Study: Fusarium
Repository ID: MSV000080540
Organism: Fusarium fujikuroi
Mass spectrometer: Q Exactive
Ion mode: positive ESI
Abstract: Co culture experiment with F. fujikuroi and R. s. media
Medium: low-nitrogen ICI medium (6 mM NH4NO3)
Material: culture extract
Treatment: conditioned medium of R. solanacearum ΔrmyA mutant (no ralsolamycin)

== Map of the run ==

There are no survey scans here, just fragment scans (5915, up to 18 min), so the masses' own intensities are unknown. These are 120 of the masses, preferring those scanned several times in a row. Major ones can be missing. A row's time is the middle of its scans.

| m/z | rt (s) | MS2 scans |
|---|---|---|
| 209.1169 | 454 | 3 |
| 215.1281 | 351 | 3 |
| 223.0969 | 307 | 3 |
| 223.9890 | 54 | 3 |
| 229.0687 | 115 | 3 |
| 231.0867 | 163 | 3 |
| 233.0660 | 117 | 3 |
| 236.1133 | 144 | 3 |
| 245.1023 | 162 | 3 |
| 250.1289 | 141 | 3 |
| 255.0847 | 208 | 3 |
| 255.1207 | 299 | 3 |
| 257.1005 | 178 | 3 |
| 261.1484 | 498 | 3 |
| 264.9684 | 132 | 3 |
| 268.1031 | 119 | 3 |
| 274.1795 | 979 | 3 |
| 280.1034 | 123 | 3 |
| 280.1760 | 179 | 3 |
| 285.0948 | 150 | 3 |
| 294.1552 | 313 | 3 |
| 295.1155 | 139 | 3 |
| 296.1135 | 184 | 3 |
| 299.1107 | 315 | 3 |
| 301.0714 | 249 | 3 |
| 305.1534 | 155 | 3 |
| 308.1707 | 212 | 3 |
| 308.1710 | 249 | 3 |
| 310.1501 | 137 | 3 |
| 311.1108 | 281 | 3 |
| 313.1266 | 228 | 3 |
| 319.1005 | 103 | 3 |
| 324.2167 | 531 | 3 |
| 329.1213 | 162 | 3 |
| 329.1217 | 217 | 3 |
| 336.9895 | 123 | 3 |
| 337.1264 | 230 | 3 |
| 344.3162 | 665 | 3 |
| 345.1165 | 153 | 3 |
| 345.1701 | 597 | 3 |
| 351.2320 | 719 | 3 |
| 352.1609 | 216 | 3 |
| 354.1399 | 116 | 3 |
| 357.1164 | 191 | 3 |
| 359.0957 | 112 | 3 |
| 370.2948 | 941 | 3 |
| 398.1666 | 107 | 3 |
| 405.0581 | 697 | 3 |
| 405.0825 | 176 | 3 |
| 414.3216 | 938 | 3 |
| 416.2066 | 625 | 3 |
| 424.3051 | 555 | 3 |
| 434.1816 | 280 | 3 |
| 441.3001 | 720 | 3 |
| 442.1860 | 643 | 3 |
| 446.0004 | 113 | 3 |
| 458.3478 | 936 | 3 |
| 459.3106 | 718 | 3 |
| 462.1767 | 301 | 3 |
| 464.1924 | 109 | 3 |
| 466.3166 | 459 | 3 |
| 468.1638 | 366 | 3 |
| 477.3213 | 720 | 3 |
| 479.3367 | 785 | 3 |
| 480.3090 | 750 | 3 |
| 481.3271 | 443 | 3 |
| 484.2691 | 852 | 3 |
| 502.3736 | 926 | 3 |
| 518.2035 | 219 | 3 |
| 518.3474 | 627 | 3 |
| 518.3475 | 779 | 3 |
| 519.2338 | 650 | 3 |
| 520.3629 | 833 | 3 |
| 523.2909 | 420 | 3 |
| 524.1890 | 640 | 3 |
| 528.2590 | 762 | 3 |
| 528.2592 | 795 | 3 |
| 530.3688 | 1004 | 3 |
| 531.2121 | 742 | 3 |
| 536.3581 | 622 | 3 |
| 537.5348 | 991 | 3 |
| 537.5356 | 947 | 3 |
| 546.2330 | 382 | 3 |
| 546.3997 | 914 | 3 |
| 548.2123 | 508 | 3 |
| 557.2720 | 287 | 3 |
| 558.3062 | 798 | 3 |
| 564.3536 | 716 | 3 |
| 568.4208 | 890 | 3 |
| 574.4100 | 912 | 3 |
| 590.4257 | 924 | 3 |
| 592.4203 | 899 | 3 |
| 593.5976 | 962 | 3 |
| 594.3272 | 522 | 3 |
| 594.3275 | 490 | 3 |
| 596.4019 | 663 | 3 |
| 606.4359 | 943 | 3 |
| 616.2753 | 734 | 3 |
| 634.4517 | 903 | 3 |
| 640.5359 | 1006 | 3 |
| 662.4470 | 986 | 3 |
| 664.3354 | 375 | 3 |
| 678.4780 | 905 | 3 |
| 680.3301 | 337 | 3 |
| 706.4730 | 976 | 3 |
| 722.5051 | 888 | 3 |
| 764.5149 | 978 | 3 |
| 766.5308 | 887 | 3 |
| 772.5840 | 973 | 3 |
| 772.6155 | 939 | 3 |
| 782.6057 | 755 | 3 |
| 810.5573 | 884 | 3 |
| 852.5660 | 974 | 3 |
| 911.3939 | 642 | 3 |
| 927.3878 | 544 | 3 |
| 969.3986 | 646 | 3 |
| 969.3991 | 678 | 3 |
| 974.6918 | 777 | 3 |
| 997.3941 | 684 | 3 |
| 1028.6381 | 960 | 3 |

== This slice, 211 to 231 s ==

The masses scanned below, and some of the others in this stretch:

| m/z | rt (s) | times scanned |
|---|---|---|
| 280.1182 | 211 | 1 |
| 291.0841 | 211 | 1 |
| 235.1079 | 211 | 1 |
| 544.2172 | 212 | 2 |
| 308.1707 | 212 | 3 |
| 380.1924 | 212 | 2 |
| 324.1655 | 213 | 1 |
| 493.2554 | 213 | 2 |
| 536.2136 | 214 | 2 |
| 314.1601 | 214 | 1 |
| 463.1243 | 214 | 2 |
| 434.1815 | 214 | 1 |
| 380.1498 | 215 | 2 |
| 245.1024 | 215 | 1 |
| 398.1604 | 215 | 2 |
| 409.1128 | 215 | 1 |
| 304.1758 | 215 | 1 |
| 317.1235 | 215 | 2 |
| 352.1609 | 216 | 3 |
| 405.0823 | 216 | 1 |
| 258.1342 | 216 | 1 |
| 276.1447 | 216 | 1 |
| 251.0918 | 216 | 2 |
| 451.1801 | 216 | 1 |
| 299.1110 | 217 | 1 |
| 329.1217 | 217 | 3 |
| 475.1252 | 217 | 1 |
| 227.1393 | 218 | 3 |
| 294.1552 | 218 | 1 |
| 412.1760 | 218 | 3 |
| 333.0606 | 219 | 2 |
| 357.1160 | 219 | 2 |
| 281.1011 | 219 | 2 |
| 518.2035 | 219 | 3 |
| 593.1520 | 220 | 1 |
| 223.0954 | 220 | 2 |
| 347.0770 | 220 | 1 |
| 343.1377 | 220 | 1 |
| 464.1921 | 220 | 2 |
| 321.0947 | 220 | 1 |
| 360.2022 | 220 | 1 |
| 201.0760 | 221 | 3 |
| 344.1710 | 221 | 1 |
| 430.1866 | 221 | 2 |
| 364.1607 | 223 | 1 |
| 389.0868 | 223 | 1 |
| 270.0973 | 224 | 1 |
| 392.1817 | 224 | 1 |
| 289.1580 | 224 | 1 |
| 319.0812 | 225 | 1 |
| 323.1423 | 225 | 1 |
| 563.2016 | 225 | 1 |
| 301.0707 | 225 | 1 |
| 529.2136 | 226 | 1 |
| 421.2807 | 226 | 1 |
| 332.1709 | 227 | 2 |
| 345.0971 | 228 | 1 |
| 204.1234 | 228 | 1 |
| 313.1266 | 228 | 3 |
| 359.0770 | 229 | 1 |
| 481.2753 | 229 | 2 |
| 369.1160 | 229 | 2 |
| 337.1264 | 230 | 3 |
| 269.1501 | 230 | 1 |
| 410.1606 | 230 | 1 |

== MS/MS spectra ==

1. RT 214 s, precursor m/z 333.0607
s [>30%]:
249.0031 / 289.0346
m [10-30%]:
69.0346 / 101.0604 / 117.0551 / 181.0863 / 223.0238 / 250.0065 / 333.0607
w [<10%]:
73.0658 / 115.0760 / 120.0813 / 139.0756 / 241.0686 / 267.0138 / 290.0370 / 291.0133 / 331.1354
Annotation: Candidate ion formulas, none certain: C16H13O8+ 0.91. If C16H13O8+: fragments: 289.0346 C14H9O7+, 267.0138 C11H7O8+, 223.0238 C10H7O6+, 69.0346 C4H5O+. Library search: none.

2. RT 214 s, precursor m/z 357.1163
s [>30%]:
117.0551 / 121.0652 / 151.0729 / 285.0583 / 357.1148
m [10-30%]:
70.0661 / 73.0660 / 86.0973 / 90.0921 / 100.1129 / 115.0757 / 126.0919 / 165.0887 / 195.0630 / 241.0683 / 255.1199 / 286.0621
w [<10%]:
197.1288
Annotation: Small ions: 126.0919 C7H12NO+, 121.0652 C8H9O+, 117.0551 C5H9O3+, 115.0757 C6H11O2+, 100.1129 C6H14N+, 90.0921 C4H12NO+, 86.0973 C5H12N+. Commonly read as 86.0973 (leucine or isoleucine immonium), though other structures fit. No formula scored well. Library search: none.

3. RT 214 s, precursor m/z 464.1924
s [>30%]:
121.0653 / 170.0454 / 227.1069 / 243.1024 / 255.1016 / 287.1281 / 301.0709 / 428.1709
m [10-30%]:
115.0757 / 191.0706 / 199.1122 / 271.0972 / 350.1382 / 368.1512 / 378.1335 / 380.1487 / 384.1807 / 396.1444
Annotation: Small ions: 121.0653 C8H9O+, 115.0757 C6H11O2+. Candidate ion formulas, none certain: C23H30NO9+ 0.31. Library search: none.

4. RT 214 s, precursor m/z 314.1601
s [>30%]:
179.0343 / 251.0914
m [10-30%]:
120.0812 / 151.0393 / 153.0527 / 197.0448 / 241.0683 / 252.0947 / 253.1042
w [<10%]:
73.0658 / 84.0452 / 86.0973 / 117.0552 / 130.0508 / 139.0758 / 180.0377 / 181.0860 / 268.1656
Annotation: Ion formula probably C15H24NO6+. Confidence 0.60.
Annotated peaks: 73.0658 C4H9O+ | 84.0452 C4H6NO+ | 86.0973 C5H12N+ | 117.0552 C5H9O3+ | 120.0812 C8H10N+ | 130.0508 C5H8NO3+ | 139.0758 C8H11O2+ | 151.0393 C8H7O3+ | 181.0860 C10H13O3+ | 197.0448 C9H9O5+ | 251.0914 C13H15O5+

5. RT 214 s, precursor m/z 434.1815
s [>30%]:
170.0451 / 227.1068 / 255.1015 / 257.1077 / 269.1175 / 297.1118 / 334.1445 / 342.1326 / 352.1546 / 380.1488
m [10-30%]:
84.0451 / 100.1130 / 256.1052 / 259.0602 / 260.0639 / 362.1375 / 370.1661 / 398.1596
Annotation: Losses from the precursor: CH2O2 + H2O to 370.1661. Small ions: 100.1130 C6H14N+, 84.0451 C4H6NO+. Commonly read as 84.0451 (glutamate or glutamine fragment), though other structures fit. No formula scored well. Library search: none.

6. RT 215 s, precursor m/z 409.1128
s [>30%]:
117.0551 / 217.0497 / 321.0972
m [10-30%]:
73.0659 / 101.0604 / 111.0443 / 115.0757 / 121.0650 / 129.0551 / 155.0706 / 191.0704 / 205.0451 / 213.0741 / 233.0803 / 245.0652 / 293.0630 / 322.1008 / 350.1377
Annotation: Small ions: 155.0706 C8H11O3+, 129.0551 C6H9O3+, 121.0650 C8H9O+, 117.0551 C5H9O3+, 115.0757 C6H11O2+, 111.0443 C6H7O2+, 101.0604 C5H9O2+. No formula scored well. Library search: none.

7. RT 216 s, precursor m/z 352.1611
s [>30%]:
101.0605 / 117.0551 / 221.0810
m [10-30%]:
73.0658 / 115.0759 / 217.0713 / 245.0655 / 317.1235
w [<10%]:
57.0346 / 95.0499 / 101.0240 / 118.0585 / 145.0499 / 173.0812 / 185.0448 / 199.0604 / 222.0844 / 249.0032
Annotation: Ion formula probably C14H26NO9+. Confidence 0.65.
Annotated peaks: 57.0346 C3H5O+ | 73.0658 C4H9O+ | 95.0499 C6H7O+ | 101.0240 C4H5O3+ | 101.0605 C5H9O2+ | 115.0759 C6H11O2+ | 117.0551 C5H9O3+ | 145.0499 C6H9O4+ | 173.0812 C8H13O4+ | 185.0448 C8H9O5+ | 217.0713 C9H13O6+ | 221.0810 C12H13O4+ | 317.1235 C14H21O8+ loss of H2O + NH3

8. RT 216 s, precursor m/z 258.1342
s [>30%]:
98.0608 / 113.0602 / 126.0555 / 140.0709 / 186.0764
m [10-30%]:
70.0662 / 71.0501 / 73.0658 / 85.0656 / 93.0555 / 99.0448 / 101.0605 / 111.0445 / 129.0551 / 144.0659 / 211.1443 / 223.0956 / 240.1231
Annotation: Ion formula probably C12H20NO5+. Confidence 0.79.
Annotated peaks: 70.0662 C4H8N+ | 71.0501 C4H7O+ | 73.0658 C4H9O+ | 85.0656 C5H9O+ | 93.0555 C3H9O3+ | 98.0608 C5H8NO+ | 99.0448 C5H7O2+ | 101.0605 C5H9O2+ | 111.0445 C6H7O2+ | 113.0602 C6H9O2+ | 126.0555 C6H8NO2+ | 129.0551 C6H9O3+ | 140.0709 C7H10NO2+ | 144.0659 C6H10NO3+ | 186.0764 C8H12NO4+ loss of C4H8O | 240.1231 C12H18NO4+ loss of H2O

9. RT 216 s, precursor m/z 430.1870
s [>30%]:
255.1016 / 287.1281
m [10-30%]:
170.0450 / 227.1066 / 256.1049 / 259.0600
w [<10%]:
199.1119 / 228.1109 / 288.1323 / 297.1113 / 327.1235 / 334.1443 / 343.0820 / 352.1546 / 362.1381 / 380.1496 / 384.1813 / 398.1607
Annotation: C23H28NO7+; most likely C23H27NO7 as [M+H]+. No structure assigned. Confidence 0.82.
Annotated peaks: 170.0450 C7H8NO4+ | 199.1119 C14H15O+ | 227.1066 C15H15O2+ | 255.1016 C16H15O3+ | 259.0600 C14H11O5+ | 287.1281 C17H19O4+ | 327.1235 C19H19O5+ | 334.1443 C21H20NO3+ | 343.0820 C18H15O7+ loss of C5H13N | 352.1546 C21H22NO4+ loss of C2H6O3 | 380.1496 C22H22NO5+ | 384.1813 C22H26NO5+ loss of CH2O2 | 398.1607 C22H24NO6+ loss of CH4O

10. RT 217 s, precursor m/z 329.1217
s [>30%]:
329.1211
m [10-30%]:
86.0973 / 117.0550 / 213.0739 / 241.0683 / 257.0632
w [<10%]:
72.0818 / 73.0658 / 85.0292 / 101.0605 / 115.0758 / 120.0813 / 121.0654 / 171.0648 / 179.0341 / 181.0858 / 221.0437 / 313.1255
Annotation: Small ions: 121.0654 C8H9O+, 120.0813 C8H10N+, 117.0550 C5H9O3+, 115.0758 C6H11O2+, 101.0605 C5H9O2+, 86.0973 C5H12N+, 85.0292 C4H5O2+. Commonly read as 120.0813 (phenylalanine immonium), 86.0973 (leucine or isoleucine immonium), though other structures fit. No formula scored well. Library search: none.

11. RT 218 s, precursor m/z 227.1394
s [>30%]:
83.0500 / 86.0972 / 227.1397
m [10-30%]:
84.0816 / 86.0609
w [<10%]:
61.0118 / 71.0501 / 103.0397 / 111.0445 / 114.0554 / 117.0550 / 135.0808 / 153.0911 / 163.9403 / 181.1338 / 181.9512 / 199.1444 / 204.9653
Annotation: C11H19N2O3+; most likely C11H18N2O3 as [M+H]+. No structure assigned. Confidence 0.79. Class: Carboxylic acids and derivatives.
Annotated peaks: 71.0501 C4H7O+ | 83.0500 C5H7O+ | 84.0816 C5H10N+ | 86.0609 C4H8NO+ | 86.0972 C5H12N+ | 103.0397 C4H7O3+ | 111.0445 C6H7O2+ | 114.0554 C5H8NO2+ | 117.0550 C5H9O3+ | 135.0808 C9H11O+ loss of C2H8N2O2 | 153.0911 C9H13O2+ loss of C2H6N2O | 181.1338 C10H17N2O+ loss of CH2O2 | 199.1444 C10H19N2O2+ loss of CO | 227.1397 precursor

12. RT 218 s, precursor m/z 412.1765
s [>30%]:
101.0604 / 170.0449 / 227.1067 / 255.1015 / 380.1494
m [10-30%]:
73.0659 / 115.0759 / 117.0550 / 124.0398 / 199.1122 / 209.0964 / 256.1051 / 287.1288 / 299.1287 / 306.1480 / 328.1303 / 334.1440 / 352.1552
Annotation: Reads as metal adduct ion. Confidence 0.51.

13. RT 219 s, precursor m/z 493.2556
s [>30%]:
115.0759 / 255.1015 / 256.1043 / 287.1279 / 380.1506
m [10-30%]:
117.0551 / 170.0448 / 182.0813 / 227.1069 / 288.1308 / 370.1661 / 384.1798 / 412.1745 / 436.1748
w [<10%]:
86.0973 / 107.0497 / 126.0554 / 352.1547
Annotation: Small ions: 126.0554 C6H8NO2+, 117.0551 C5H9O3+, 115.0759 C6H11O2+, 107.0497 C7H7O+, 86.0973 C5H12N+. No formula scored well. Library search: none.

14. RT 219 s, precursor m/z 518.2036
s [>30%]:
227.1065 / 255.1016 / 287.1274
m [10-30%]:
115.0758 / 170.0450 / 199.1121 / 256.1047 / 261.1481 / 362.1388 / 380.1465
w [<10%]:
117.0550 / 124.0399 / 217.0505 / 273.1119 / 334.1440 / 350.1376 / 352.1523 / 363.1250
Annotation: Small ions: 124.0399 C6H6NO2+, 117.0550 C5H9O3+, 115.0758 C6H11O2+. No formula scored well. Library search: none.

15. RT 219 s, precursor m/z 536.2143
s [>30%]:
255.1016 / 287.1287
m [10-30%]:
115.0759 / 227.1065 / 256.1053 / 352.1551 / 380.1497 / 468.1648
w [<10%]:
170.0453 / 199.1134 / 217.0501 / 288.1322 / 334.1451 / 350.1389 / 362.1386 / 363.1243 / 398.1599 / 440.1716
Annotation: Small ions: 115.0759 C6H11O2+. No formula scored well. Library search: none.

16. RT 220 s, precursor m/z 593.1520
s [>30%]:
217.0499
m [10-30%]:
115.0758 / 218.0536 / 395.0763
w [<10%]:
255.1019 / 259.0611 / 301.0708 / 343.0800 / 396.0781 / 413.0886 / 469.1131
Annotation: Small ions: 115.0758 C6H11O2+. Candidate ion formulas, none certain: C31H26N2NaO9+ 0.09. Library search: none.

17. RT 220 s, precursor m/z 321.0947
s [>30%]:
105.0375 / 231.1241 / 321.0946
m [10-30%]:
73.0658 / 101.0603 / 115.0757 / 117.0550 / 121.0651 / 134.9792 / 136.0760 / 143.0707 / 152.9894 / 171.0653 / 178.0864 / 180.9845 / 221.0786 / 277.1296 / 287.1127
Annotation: The ion is C14H18NaO7+. This ion alone may not settle the call.

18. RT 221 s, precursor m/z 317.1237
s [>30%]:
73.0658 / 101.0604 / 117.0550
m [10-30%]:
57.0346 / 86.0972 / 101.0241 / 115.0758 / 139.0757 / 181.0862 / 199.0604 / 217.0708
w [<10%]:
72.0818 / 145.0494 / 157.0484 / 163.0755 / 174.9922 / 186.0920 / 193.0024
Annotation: Small ions: 117.0550 C5H9O3+, 115.0758 C6H11O2+, 101.0604 C5H9O2+, 101.0241 C4H5O3+, 86.0972 C5H12N+, 72.0818 C4H10N+. Commonly read as 86.0972 (leucine or isoleucine immonium), though other structures fit. No formula scored well. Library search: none.

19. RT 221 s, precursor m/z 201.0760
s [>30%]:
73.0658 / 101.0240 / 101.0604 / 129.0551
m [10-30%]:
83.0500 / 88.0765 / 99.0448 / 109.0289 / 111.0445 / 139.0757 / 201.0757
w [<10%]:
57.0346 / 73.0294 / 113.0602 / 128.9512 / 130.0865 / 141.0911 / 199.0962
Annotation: Ion formula probably C9H13O5+. Confidence 0.82.
Annotated peaks: 57.0346 C3H5O+ | 73.0294 C3H5O2+ | 73.0658 C4H9O+ | 83.0500 C5H7O+ | 99.0448 C5H7O2+ | 101.0240 C4H5O3+ | 101.0604 C5H9O2+ | 109.0289 C6H5O2+ loss of C3H8O3 | 111.0445 C6H7O2+ loss of C3H6O3 | 113.0602 C6H9O2+ loss of C3H4O3 | 129.0551 C6H9O3+ loss of C3H4O2 | 139.0757 C8H11O2+ loss of CH2O3 | 201.0757 precursor

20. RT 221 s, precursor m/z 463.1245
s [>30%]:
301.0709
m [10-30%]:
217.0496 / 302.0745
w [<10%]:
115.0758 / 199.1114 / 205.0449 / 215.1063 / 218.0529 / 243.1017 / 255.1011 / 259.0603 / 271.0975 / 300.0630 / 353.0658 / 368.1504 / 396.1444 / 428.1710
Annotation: The ion is C22H23O11+. Confidence 0.99.
Annotated peaks: 115.0758 C6H11O2+ | 217.0496 C12H9O4+ | 243.1017 C15H15O3+ | 259.0603 C14H11O5+ | 301.0709 C16H13O6+ | 353.0658 C19H13O7+

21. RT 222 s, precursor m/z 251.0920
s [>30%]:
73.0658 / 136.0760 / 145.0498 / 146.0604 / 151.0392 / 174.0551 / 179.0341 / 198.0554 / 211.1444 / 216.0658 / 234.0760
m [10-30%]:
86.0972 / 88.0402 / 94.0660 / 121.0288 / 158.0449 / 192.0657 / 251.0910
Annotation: Small ions: 94.0660 C6H8N+, 88.0402 C3H6NO2+, 86.0972 C5H12N+. Commonly read as 86.0972 (leucine or isoleucine immonium), though other structures fit. No formula scored well. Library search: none.

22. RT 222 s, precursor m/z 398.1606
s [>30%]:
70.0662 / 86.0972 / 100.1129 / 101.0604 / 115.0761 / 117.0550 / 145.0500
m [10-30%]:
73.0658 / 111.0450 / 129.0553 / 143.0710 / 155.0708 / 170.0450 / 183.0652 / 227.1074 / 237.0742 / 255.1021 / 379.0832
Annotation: Small ions: 155.0708 C8H11O3+, 143.0710 C7H11O3+, 129.0553 C6H9O3+, 117.0550 C5H9O3+, 115.0761 C6H11O2+, 111.0450 C6H7O2+, 101.0604 C5H9O2+, 100.1129 C6H14N+, 86.0972 C5H12N+. Commonly read as 86.0972 (leucine or isoleucine immonium), though other structures fit. Candidate ion formulas, none certain: C22H24NO6+ 0.28. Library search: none.

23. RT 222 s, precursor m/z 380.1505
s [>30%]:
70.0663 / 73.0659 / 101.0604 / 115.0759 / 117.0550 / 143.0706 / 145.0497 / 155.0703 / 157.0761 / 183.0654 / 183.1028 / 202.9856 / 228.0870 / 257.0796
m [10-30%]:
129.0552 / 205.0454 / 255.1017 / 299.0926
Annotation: Small ions: 157.0761 C10H9N2+, 143.0706 C7H11O3+, 129.0552 C6H9O3+, 117.0550 C5H9O3+, 115.0759 C6H11O2+, 101.0604 C5H9O2+. No formula scored well. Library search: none.

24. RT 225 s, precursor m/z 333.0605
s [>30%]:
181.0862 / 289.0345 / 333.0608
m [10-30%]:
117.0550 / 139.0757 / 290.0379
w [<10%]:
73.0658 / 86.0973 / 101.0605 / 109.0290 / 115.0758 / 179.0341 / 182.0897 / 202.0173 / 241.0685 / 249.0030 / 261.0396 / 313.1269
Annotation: Ion formula probably C16H13O8+. Confidence 0.65.
Annotated peaks: 109.0290 C6H5O2+ | 179.0341 C9H7O4+ | 261.0396 C13H9O6+ loss of C3H4O2 | 289.0345 C14H9O7+ loss of C2H4O | 333.0608 precursor

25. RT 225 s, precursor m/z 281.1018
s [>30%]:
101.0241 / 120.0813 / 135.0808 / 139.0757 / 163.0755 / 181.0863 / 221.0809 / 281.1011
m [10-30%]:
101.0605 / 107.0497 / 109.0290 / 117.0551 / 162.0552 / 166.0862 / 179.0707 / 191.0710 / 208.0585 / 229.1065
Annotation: Losses from the precursor: C2H4O2 to 221.0809. Small ions: 135.0808 C9H11O+, 120.0813 C8H10N+, 117.0551 C5H9O3+, 109.0290 C6H5O2+, 107.0497 C7H7O+, 101.0605 C5H9O2+, 101.0241 C4H5O3+. Commonly read as 120.0813 (phenylalanine immonium), though other structures fit. No formula scored well. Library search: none.

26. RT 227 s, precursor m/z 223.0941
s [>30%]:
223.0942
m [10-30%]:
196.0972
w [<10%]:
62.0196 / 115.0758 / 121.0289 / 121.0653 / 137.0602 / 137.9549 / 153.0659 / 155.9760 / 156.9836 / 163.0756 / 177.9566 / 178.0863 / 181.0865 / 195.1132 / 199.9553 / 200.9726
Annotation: The ion is C10H16NaO4+. This ion alone may not settle the call.

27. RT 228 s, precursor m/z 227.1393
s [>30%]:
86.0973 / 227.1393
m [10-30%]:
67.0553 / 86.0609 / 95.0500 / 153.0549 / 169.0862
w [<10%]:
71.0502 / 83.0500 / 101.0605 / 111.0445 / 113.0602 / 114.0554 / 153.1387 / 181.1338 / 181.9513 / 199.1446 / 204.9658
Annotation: Ion formula probably C11H19N2O3+. Confidence 0.83. Class: Carboxylic acids and derivatives.
Annotated peaks: 67.0553 C5H7+ | 71.0502 C4H7O+ | 83.0500 C5H7O+ | 86.0609 C4H8NO+ | 86.0973 C5H12N+ | 95.0500 C6H7O+ | 101.0605 C5H9O2+ | 111.0445 C6H7O2+ | 113.0602 C6H9O2+ | 114.0554 C5H8NO2+ | 153.0549 C8H9O3+ loss of C3H10N2 | 153.1387 C9H17N2+ loss of C2H2O3 | 169.0862 C9H13O3+ loss of C2H6N2 | 181.1338 C10H17N2O+ loss of CH2O2 | 199.1446 C10H19N2O2+ loss of CO | 227.1393 precursor

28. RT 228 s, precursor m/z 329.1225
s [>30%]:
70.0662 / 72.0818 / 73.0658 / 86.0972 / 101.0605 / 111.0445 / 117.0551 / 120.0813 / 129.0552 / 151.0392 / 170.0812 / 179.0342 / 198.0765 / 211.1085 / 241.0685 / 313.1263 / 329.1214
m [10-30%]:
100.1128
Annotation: Small ions: 129.0552 C6H9O3+, 120.0813 C8H10N+, 117.0551 C5H9O3+, 111.0445 C6H7O2+, 101.0605 C5H9O2+, 100.1128 C6H14N+, 86.0972 C5H12N+. Commonly read as 120.0813 (phenylalanine immonium), 86.0972 (leucine or isoleucine immonium), though other structures fit. No formula scored well. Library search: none.

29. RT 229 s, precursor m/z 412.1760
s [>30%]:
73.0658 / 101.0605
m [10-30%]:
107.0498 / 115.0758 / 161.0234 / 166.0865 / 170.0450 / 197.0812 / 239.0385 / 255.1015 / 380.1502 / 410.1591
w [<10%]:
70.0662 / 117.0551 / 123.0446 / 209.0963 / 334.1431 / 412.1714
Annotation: Small ions: 123.0446 C7H7O2+, 117.0551 C5H9O3+, 115.0758 C6H11O2+, 107.0498 C7H7O+, 101.0605 C5H9O2+. No formula scored well. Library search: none.

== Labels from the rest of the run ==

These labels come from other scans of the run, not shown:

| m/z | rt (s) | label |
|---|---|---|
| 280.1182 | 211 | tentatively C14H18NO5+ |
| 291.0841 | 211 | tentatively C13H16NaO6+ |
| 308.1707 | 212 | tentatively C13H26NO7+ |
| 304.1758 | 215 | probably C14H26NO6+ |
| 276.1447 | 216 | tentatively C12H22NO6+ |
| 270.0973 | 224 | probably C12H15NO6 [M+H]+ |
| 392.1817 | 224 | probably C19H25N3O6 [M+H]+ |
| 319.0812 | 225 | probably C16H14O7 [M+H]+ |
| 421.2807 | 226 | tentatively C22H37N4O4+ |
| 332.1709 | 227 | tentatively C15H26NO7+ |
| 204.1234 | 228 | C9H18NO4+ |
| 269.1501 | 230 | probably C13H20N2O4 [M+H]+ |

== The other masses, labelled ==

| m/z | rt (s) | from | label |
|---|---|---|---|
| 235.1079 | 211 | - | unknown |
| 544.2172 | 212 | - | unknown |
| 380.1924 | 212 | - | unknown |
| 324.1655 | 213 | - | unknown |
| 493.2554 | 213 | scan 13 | unknown |
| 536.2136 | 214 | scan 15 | unknown |
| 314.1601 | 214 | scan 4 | tentatively C15H24NO6+ |
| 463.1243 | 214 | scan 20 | C22H23O11+ |
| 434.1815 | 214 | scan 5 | unknown |
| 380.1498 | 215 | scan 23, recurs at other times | unknown (perhaps background, or a peak's tail) |
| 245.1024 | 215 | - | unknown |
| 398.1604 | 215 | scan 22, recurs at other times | unknown (perhaps background, or a peak's tail) |
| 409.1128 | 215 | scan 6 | unknown |
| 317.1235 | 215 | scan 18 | unknown |
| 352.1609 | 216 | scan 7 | tentatively C14H26NO9+ |
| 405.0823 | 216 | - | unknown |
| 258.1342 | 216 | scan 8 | tentatively C12H20NO5+ |
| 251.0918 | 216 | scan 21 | unknown |
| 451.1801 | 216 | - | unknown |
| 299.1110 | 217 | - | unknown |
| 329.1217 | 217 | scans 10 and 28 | unknown |
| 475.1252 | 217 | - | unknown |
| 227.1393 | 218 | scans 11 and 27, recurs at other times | probably C11H18N2O3 [M+H]+ (perhaps background, or a peak's tail) |
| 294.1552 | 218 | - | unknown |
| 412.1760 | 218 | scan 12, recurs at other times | probably a metal adduct ion (perhaps background, or a peak's tail) |
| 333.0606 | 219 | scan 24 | tentatively C16H13O8+ |
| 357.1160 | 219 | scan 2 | unknown |
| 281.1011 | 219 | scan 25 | unknown |
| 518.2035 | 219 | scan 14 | unknown |
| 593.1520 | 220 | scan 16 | unknown |
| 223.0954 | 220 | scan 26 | probably C10H16NaO4+ |
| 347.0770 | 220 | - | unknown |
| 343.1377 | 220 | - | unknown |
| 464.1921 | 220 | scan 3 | unknown |
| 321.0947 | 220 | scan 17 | probably C14H18NaO7+ |
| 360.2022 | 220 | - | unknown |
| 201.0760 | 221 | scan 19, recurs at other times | tentatively C9H13O5+ (perhaps background, or a peak's tail) |
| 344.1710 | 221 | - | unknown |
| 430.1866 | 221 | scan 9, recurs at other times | probably C23H27NO7 [M+H]+ (perhaps background, or a peak's tail) |
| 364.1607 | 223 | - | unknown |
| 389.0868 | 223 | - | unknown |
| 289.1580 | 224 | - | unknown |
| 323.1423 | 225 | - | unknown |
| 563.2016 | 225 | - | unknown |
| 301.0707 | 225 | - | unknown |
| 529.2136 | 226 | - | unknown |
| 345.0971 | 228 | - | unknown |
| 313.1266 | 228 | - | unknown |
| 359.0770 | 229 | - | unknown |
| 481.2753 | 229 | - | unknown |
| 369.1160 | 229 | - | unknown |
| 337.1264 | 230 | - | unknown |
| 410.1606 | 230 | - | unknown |